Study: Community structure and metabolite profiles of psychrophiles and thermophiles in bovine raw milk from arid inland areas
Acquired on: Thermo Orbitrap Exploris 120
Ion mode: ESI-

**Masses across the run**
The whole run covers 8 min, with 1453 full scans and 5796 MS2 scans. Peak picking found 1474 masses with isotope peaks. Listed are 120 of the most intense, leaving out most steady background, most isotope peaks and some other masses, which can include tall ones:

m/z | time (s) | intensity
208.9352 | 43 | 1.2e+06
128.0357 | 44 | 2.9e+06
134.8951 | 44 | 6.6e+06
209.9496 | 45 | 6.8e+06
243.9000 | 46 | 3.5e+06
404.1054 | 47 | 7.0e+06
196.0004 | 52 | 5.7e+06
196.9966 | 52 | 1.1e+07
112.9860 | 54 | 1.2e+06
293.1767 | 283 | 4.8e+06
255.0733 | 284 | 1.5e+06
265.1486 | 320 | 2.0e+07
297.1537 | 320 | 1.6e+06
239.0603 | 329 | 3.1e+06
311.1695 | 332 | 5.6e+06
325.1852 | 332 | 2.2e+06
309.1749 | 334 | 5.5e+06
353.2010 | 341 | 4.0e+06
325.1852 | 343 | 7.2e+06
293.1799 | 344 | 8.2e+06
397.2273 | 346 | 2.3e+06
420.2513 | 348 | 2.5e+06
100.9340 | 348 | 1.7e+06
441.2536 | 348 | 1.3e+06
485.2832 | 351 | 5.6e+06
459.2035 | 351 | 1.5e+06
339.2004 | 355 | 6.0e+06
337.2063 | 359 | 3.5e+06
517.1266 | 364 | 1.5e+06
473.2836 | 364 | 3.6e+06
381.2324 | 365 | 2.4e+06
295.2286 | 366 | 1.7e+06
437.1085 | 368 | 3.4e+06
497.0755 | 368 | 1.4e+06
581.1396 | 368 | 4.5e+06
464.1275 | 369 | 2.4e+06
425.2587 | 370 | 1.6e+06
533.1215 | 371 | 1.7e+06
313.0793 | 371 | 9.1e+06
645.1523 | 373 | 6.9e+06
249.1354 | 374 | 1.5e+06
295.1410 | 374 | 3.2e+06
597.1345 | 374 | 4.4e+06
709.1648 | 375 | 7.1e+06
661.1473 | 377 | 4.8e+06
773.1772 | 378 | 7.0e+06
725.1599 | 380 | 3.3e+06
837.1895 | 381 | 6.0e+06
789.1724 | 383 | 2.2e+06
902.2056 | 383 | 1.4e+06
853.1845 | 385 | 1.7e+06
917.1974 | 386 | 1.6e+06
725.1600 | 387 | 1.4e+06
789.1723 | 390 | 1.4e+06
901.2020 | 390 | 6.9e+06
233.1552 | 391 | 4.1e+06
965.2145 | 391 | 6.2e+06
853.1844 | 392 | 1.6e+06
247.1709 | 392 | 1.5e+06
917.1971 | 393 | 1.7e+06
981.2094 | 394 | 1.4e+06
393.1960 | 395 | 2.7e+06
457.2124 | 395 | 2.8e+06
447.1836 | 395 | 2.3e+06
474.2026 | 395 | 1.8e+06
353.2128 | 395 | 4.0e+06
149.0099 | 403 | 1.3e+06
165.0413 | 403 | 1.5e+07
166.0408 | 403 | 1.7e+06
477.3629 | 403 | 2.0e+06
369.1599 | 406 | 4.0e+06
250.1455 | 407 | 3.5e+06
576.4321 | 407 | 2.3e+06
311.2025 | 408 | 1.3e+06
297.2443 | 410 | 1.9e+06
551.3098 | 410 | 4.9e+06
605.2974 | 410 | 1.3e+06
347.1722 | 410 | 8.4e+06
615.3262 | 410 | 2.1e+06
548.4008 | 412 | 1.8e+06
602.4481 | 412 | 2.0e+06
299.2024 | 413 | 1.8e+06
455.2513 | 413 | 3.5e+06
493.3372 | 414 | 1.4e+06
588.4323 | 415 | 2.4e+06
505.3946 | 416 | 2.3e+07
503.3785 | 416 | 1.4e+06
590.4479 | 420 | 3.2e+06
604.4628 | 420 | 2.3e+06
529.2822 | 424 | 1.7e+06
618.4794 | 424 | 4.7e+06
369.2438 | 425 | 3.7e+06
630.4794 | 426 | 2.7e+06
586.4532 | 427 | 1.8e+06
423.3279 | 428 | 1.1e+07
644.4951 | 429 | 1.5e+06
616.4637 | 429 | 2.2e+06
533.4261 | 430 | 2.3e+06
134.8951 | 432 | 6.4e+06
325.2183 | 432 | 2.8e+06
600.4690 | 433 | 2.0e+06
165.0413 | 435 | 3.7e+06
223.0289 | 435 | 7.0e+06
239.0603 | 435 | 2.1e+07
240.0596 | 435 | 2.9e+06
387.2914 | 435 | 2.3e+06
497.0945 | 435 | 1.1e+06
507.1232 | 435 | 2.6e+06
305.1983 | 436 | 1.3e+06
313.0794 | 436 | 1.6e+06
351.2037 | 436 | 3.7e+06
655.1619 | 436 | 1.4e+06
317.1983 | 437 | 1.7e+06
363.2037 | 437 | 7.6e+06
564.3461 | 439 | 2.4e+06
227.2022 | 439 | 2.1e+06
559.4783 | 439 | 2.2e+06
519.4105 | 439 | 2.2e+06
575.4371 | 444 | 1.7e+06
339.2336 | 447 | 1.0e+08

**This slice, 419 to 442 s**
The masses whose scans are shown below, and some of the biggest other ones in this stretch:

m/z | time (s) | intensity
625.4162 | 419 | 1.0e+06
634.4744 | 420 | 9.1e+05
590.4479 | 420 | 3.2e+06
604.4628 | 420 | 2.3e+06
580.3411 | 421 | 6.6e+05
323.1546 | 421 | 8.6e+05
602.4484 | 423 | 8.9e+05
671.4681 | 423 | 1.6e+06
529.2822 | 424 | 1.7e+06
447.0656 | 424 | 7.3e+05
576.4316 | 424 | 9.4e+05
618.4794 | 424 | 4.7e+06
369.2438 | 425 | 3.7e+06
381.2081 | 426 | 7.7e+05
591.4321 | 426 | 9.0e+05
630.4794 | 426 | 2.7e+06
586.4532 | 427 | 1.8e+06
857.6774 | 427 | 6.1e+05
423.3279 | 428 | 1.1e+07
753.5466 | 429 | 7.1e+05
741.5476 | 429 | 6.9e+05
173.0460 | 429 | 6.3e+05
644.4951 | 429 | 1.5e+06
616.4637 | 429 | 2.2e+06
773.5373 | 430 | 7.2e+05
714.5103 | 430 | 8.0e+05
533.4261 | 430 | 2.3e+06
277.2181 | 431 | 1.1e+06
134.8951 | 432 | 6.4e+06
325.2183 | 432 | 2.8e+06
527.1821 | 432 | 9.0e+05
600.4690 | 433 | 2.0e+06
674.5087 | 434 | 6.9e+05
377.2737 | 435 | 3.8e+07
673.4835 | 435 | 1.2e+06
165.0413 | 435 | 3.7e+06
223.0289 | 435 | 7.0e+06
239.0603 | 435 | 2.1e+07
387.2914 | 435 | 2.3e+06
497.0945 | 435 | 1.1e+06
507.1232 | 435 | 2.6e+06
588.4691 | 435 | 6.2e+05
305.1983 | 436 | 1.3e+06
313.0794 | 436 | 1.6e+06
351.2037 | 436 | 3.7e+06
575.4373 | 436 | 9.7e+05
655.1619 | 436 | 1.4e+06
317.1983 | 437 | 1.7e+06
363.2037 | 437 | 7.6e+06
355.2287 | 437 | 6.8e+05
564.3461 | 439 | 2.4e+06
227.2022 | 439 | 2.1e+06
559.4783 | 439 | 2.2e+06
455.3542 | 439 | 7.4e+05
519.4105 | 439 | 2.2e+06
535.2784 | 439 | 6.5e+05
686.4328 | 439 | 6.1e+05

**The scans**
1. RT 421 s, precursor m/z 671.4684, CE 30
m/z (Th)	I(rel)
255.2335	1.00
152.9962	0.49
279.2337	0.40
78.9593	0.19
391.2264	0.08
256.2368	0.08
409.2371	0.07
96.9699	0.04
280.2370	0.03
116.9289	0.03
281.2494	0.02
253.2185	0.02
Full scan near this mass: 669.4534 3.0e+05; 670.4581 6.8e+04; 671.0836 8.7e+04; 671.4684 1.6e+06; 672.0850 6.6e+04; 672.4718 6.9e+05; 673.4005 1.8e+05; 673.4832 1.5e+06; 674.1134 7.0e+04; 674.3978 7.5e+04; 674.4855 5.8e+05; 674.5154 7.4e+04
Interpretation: [M-H]- of PA 16:0_18:2, C37H69O8P (rule-based lipid annotation).
Peak formulas, by exact mass: 78.9593 O3P-; 152.9962 C3H6O5P-; 255.2335 C16H31O2-; 279.2337 C18H31O2-; 391.2264 C19H36O6P-; 409.2371 C19H38O7P-

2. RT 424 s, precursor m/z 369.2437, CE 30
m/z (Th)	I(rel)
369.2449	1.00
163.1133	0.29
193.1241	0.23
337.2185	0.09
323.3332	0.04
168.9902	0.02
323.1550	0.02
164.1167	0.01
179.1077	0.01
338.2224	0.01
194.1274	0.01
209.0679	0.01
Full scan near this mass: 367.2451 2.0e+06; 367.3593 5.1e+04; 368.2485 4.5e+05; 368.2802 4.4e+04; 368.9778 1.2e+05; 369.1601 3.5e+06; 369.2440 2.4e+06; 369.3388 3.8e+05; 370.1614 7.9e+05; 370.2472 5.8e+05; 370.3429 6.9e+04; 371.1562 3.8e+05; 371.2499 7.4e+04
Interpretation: Likely formula C24H34O3 ([M-H]-, ion C24H33O3-). Estimated probability 0.99.
Peak formulas, by exact mass: 163.1133 C11H15O-; 193.1241 C12H17O2-; 337.2185 C23H29O2-; 369.2449 C24H33O3- (precursor)

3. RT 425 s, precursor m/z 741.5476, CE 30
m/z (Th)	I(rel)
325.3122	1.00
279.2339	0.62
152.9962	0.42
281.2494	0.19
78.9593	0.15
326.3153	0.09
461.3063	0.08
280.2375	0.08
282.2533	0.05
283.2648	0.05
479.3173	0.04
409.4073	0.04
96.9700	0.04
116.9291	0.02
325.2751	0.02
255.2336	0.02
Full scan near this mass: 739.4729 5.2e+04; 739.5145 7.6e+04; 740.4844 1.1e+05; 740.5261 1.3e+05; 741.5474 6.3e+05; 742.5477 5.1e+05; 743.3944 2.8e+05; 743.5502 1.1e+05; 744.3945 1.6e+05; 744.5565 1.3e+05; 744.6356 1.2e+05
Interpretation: Level 3: PA 18:2_21:0 | C42H79O8P | [M-H]-.
Peak formulas, by exact mass: 78.9593 O3P-; 152.9962 C3H6O5P-; 279.2339 C18H31O2-; 281.2494 C18H33O2-; 283.2648 C18H35O2-; 325.3122 C21H41O2-; 409.4073 C27H53O2-; 461.3063 C24H46O6P-; 479.3173 C24H48O7P-

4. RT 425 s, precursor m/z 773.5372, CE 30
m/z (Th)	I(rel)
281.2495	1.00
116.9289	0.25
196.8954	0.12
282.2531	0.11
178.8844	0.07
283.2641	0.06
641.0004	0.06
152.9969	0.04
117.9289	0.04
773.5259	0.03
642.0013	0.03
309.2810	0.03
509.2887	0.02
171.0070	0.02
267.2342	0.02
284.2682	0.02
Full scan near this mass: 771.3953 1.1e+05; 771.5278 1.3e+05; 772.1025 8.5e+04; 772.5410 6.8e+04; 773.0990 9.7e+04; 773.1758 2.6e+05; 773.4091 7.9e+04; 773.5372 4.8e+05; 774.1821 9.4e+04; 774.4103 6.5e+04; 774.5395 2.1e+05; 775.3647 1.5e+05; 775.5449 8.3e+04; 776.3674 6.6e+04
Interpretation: Ion formula C42H78O10P-; adduct and structure open. Estimated probability 0.93. Class: Glycerophospholipids.
Peak formulas, by exact mass: 152.9969 C3H6O5P-; 281.2495 C18H33O2-; 283.2641 C18H35O2-

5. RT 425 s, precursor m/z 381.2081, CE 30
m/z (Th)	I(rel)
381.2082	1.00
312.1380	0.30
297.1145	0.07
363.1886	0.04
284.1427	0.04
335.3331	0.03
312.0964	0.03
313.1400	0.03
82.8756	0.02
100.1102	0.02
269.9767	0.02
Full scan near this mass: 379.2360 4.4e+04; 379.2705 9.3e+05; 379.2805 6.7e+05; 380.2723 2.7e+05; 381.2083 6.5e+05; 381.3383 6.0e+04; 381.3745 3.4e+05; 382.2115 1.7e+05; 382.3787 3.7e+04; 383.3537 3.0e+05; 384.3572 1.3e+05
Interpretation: Ion formula C24H29O4-; adduct and structure open. May be an in-source fragment. Estimated probability 0.98.
Peak formulas, by exact mass: 284.1427 C18H20O3-•; 297.1145 C18H17O4-; 312.1380 C19H20O4-•; 381.2082 C24H29O4- (precursor)

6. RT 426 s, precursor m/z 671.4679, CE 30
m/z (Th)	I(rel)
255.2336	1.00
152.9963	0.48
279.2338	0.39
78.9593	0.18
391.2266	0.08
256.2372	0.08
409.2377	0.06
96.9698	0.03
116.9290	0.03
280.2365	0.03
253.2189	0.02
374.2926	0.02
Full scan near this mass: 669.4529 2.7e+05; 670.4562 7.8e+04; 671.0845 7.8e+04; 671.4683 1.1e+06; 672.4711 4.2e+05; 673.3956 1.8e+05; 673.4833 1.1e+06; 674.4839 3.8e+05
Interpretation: The fragments point to phosphatidic acid: PA 16:0_18:2, C37H69O8P, [M-H]-. Chain lengths come from the fragments; sn-positions and double-bond positions are open.
Peak formulas, by exact mass: 78.9593 O3P-; 152.9963 C3H6O5P-; 255.2336 C16H31O2-; 279.2338 C18H31O2-; 391.2266 C19H36O6P-; 409.2377 C19H38O7P-

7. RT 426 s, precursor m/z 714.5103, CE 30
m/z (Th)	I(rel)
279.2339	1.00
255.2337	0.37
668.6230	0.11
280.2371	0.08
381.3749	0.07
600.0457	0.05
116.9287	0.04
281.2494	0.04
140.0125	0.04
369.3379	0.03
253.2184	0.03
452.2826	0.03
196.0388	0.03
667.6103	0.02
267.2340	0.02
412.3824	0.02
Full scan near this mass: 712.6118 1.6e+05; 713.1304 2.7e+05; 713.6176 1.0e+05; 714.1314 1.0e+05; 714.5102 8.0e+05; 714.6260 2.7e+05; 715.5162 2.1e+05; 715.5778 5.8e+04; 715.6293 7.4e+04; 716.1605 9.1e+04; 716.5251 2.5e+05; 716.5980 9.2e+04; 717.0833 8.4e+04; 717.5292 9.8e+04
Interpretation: The fragments point to phosphatidylethanolamine: PE 16:0_18:2, C39H74NO8P, [M-H]-.
Peak formulas, by exact mass: 255.2337 C16H31O2-; 279.2339 C18H31O2-; 281.2494 C18H33O2-; 381.3749 C25H49O2-

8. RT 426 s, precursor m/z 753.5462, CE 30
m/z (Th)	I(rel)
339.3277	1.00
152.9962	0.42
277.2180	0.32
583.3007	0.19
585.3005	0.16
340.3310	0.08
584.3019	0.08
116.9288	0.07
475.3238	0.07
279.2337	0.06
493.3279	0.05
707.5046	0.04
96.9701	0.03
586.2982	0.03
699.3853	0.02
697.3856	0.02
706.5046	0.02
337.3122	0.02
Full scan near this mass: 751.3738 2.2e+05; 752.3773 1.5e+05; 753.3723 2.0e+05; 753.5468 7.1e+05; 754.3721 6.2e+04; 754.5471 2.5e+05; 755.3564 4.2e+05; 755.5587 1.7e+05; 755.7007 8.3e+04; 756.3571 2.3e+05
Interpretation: Fragments are those of a phosphatidic acid. Mass fits PA 18:3_22:0, C43H79O8P, as [M-H]-.
Peak formulas, by exact mass: 152.9962 C3H6O5P-; 277.2180 C18H29O2-; 279.2337 C18H31O2-; 339.3277 C22H43O2-; 707.5046 C41H72O7P-

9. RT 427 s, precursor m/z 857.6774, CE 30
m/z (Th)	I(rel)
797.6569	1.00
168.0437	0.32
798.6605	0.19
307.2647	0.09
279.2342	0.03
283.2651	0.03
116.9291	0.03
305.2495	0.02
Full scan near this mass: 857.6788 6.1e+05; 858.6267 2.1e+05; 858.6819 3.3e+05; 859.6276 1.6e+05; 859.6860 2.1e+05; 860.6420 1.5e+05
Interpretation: Lipid: SM 42:2;O2 (C47H93N2O6P, [M+HCOO]-).
Peak formulas, by exact mass: 168.0437 C4H11NO4P-; 307.2647 C20H35O2-; 797.6569 C46H90N2O6P-

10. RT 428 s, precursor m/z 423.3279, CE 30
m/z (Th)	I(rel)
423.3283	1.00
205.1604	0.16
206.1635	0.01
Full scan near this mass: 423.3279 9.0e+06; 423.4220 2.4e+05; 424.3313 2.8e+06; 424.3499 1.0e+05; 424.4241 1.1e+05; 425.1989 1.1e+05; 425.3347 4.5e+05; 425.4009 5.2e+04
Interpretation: Likely formula C29H44O2 ([M-H]-, ion C29H43O2-). Estimated probability 0.99.
Candidates for C29H44O2 [M-H]-, with the chance of each: CC(C)(C)c1cc(Cc2cc(C(C)(C)C)cc(C(C)(C)C)c2O)c(O)c(C(C)(C)C)c1 (0.21); Antioxidant 702, CC(C)(C)c1cc(Cc2cc(C(C)(C)C)c(O)c(C(C)(C)C)c2)cc(C(C)(C)C)c1O (0.08); CC(C)(C)CC(C)(C)c1ccc(O)c(Cc2cc(C(C)(C)CC(C)(C)C)ccc2O)c1 (0.08); CC(C)(C)c1cc(O)c(Cc2c(O)cc(C(C)(C)C)cc2C(C)(C)C)c(C(C)(C)C)c1 (0.04); not listed (0.59)
Peak formulas, by exact mass: 205.1604 C14H21O-; 423.3283 C29H43O2- (precursor)

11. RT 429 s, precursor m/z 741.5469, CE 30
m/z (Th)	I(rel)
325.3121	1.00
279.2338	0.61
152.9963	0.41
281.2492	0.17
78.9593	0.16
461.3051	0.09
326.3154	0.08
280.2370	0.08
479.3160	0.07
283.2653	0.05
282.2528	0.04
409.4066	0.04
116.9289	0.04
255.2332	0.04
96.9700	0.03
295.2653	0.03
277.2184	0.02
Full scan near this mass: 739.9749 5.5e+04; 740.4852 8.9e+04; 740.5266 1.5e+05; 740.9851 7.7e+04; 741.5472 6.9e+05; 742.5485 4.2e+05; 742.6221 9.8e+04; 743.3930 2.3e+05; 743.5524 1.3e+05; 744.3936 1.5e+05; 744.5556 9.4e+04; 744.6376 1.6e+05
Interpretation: Fragments are those of a phosphatidic acid. Mass fits PA 18:2_21:0, C42H79O8P, as [M-H]-.
Peak formulas, by exact mass: 78.9593 O3P-; 152.9963 C3H6O5P-; 279.2338 C18H31O2-; 281.2492 C18H33O2-; 283.2653 C18H35O2-; 325.3121 C21H41O2-; 461.3051 C24H46O6P-; 479.3160 C24H48O7P-

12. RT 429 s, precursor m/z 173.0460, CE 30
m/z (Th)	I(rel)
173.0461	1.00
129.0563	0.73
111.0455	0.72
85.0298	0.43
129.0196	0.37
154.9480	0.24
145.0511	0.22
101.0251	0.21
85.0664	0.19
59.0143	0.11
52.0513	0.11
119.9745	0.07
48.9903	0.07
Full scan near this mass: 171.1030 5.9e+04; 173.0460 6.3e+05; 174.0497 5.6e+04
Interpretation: Likely formula C7H10O5 ([M-H]-, ion C7H9O5-). Estimated probability 0.99.
Candidates for C7H10O5 [M-H]-, with the chance of each: 2-Oxoheptanedioic acid, O=C(O)CCCCC(=O)C(=O)O (0.30); C=C(C(=O)O)C(O)CCC(=O)O (in silico) (0.05); 2-(2-oxoethyl)pentanedioic acid, O=CCC(CCC(=O)O)C(=O)O (0.04); O=C(O)CCC1OC(=O)CC1O (in silico) (0.03); not listed (0.58)
Peak formulas, by exact mass: 59.0143 C2H3O2-; 85.0298 C4H5O2-; 85.0664 C5H9O-; 101.0251 C4H5O3-; 111.0455 C6H7O2-; 129.0196 C5H5O4-; 129.0563 C6H9O3-; 145.0511 C6H9O4-; 173.0461 C7H9O5- (precursor)

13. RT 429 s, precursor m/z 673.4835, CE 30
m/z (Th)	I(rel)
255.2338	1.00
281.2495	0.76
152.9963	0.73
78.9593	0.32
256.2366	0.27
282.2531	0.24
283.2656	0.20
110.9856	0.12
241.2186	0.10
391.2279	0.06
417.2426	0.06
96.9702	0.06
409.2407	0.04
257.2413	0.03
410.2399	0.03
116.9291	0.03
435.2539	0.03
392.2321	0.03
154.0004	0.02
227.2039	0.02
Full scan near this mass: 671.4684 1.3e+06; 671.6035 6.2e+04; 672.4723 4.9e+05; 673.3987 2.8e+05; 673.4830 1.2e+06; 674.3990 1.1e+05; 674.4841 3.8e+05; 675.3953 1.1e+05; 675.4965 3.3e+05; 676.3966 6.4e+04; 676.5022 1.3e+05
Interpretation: Level 3: PA 16:0_18:1 | C37H71O8P | [M-H]-. Double-bond positions are not determined.
Peak formulas, by exact mass: 78.9593 O3P-; 96.9702 H2O4P-; 110.9856 CH4O4P-; 152.9963 C3H6O5P-; 241.2186 C15H29O2-; 255.2338 C16H31O2-; 281.2495 C18H33O2-; 283.2656 C18H35O2-; 391.2279 C19H36O6P-; 417.2426 C21H38O6P-

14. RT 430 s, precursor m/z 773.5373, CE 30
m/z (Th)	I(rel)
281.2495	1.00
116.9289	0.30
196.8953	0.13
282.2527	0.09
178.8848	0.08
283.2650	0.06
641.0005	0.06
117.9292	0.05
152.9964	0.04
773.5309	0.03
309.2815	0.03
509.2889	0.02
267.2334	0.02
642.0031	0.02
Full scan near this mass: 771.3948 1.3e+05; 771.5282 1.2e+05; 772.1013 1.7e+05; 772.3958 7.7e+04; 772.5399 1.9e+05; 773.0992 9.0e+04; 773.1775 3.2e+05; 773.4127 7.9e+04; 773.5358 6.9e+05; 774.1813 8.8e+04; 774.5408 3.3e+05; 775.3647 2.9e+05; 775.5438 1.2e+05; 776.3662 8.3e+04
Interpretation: Lipid: PG 18:1_18:1 (C42H79O10P, [M-H]-). Chain lengths come from the fragments; sn-positions and double-bond positions are open.
Peak formulas, by exact mass: 152.9964 C3H6O5P-; 281.2495 C18H33O2-; 283.2650 C18H35O2-; 773.5309 C42H78O10P- (precursor)

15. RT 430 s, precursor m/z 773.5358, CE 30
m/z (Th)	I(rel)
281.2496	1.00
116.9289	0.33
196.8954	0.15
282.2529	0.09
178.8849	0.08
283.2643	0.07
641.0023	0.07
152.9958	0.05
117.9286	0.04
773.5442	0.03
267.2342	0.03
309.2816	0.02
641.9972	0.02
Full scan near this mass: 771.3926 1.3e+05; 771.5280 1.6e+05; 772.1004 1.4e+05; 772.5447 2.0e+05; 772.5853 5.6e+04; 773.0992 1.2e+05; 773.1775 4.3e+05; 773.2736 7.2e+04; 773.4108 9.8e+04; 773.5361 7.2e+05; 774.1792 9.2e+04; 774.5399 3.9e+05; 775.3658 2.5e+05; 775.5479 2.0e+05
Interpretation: Ion formula C42H78O10P-; adduct and structure open. This ion alone may not settle the call. Estimated probability 0.96.
Peak formulas, by exact mass: 152.9958 C3H6O5P-; 281.2496 C18H33O2-; 283.2643 C18H35O2-; 773.5442 C42H78O10P- (precursor)

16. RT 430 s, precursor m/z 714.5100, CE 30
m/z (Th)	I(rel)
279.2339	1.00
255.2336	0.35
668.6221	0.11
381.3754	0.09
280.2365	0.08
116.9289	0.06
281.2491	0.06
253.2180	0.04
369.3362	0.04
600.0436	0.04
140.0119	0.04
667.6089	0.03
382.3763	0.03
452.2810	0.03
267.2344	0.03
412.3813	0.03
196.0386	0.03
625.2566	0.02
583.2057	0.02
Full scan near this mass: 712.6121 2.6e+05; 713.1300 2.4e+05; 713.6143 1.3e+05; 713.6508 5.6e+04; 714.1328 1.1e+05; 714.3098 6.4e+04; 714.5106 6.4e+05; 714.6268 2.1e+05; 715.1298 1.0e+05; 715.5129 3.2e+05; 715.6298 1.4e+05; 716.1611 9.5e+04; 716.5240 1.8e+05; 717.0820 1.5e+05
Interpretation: The fragments point to phosphatidylethanolamine: PE 16:0_18:2, C39H74NO8P, [M-H]-.
Peak formulas, by exact mass: 253.2180 C16H29O2-; 255.2336 C16H31O2-; 279.2339 C18H31O2-; 281.2491 C18H33O2-; 381.3754 C25H49O2-

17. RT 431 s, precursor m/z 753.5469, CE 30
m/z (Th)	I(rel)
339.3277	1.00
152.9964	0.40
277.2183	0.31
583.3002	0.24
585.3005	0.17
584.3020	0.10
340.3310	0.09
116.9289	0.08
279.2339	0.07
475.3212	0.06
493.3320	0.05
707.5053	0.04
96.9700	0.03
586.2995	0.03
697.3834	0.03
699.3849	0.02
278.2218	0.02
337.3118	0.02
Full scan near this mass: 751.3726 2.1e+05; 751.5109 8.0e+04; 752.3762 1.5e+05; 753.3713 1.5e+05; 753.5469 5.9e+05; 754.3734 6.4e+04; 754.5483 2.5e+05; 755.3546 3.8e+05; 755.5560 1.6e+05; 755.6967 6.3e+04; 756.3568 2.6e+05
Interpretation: phosphatidic acid; PA 18:3_22:0; C43H79O8P; [M-H]-.
Peak formulas, by exact mass: 152.9964 C3H6O5P-; 277.2183 C18H29O2-; 279.2339 C18H31O2-; 339.3277 C22H43O2-; 475.3212 C25H48O6P-; 493.3320 C25H50O7P-; 707.5053 C41H72O7P-

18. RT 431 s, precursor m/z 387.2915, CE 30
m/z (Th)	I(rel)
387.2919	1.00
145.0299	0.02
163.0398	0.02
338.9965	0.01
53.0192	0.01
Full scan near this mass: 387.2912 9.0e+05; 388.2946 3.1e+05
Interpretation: Likely formula C25H40O3 ([M-H]-, ion C25H39O3-). Estimated probability 0.91.
Candidates for C25H40O3 [M-H]-, with the chance of each: Hexadecyl 3-(4-hydroxyphenyl)prop-2-enoate, CCCCCCCCCCCCCCCCOC(=O)C=Cc1ccc(O)cc1 (0.44); CCCCCCCCCCCCCCCCOC(=O)C=Cc1cccc(O)c1 (in silico) (0.03); not listed (0.53)
Peak formulas, by exact mass: 145.0299 C9H5O2-; 163.0398 C9H7O3-; 387.2919 C25H39O3- (precursor)

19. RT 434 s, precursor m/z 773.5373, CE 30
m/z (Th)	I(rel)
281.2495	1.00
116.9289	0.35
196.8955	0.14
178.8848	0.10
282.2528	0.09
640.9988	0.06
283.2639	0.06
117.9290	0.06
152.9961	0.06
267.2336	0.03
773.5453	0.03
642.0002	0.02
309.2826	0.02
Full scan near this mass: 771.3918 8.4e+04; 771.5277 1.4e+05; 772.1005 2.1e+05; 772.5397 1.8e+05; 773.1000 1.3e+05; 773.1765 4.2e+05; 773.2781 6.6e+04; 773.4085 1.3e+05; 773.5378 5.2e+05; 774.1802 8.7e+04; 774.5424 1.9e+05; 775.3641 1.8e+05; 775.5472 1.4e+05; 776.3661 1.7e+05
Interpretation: Ion formula probably C42H78O10P-. Estimated probability 0.89. Class: Glycerophospholipids. This ion alone may not settle the call. The spectrum may be mixed.
Peak formulas, by exact mass: 152.9961 C3H6O5P-; 281.2495 C18H33O2-; 283.2639 C18H35O2-

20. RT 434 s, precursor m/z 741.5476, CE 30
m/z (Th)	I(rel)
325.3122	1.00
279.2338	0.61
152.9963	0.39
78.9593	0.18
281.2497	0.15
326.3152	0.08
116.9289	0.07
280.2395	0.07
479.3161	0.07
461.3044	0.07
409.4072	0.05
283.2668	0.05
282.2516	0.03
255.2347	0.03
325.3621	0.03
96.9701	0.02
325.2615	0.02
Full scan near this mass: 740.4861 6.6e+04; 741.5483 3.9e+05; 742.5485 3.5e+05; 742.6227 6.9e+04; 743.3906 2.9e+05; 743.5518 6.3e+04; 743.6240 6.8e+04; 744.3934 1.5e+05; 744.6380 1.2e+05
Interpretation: Fragments are those of a phosphatidic acid. Mass fits PA 18:2_21:0, C42H79O8P, as [M-H]-.
Peak formulas, by exact mass: 78.9593 O3P-; 152.9963 C3H6O5P-; 279.2338 C18H31O2-; 281.2497 C18H33O2-; 325.3122 C21H41O2-; 409.4072 C27H53O2-; 461.3044 C24H46O6P-; 479.3161 C24H48O7P-

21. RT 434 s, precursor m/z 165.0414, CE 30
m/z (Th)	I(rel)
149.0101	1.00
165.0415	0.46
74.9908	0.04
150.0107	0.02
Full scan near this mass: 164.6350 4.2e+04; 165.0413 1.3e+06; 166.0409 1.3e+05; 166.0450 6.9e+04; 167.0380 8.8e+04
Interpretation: Formula candidates: C6H13OS2- 0.77. If right, neutral C6H14OS2, [M-H]-. Under C6H13OS2-: fragments: 149.0101 C5H9OS2-, 74.9908 C2H3OS-.

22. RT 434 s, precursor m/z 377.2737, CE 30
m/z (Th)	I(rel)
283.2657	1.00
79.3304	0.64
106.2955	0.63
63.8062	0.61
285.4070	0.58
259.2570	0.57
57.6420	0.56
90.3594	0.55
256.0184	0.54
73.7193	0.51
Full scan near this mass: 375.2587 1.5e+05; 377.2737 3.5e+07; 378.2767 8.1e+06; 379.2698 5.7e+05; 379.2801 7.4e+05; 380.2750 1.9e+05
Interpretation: Ion formula probably C20H41O4S-. Some main peaks are unassigned, so the spectrum may be mixed.

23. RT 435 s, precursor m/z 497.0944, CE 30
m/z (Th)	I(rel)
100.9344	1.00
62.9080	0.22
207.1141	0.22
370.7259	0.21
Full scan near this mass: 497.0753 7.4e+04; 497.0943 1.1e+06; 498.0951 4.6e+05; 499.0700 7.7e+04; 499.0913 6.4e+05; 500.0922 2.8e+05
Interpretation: Likely inorganic or metal-containing ion. Estimated probability 0.65.

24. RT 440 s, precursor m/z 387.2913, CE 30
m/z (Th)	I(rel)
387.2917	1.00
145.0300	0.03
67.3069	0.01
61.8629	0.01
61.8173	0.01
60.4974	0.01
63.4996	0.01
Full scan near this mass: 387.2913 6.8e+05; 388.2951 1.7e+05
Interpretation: Ion formula C25H39O3-; adduct and structure open. This scan alone may not settle the call.

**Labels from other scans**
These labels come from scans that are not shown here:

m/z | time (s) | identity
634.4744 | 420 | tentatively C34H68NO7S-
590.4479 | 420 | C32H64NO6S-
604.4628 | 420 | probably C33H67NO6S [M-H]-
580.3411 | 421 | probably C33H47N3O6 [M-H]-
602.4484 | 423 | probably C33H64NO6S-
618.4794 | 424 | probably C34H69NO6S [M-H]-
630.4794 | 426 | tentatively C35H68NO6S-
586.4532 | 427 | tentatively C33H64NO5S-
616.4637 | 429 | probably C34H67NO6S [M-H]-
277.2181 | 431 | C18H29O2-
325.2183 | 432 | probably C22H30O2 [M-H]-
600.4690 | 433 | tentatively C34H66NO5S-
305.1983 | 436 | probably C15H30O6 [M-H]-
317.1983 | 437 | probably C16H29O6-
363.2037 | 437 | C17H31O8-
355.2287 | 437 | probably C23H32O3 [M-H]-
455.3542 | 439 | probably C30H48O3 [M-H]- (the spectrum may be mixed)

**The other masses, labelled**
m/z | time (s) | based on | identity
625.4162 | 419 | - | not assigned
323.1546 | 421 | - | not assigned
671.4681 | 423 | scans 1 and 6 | PA 16:0_18:2, C37H69O8P [M-H]-
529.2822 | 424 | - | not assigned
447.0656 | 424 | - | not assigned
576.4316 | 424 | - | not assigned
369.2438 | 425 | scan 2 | probably C24H34O3 [M-H]-
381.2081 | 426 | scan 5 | probably C24H29O4-
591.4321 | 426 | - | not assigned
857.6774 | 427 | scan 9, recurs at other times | SM 42:2;O2, C47H93N2O6P [M+HCOO]- (perhaps background, or a peak's tail)
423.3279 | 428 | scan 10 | probably C29H44O2 [M-H]-
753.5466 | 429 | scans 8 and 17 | PA 18:3_22:0, C43H79O8P [M-H]-
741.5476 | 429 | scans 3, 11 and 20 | PA 18:2_21:0, C42H79O8P [M-H]-
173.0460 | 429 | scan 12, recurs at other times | probably C7H10O5 [M-H]- (perhaps background, or a peak's tail)
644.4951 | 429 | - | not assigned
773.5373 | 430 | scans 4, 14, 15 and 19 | PG 18:1_18:1 or its isomer BMP, C42H79O10P [M-H]-
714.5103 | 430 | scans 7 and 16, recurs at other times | PE 16:0_18:2, C39H74NO8P [M-H]- (perhaps background, or a peak's tail)
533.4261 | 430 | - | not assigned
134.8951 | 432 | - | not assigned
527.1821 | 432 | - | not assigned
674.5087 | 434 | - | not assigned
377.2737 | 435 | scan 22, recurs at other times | tentatively C20H41O4S- (the spectrum may be mixed) (perhaps background, or a peak's tail)
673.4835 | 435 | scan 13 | PA 16:0_18:1, C37H71O8P [M-H]-
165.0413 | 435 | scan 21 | not assigned
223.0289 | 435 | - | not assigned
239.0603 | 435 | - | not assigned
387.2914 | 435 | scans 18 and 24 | probably C25H40O3 [M-H]-
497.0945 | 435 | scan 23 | probably an inorganic or metal-containing ion
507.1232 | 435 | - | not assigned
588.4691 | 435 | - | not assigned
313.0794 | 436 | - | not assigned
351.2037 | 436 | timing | probably [M+HCOO]- of the molecule that gives 305.1983 (C15H30O6)
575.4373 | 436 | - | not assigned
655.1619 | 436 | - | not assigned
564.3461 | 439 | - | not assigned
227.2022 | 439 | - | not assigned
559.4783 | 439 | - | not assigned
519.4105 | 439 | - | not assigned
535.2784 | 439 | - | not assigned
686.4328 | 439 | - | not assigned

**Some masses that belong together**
- At 436 s, 2 masses probably come from one molecule, C15H30O6: 305.1983 [M-H]- and 351.2037 [M+HCOO]-.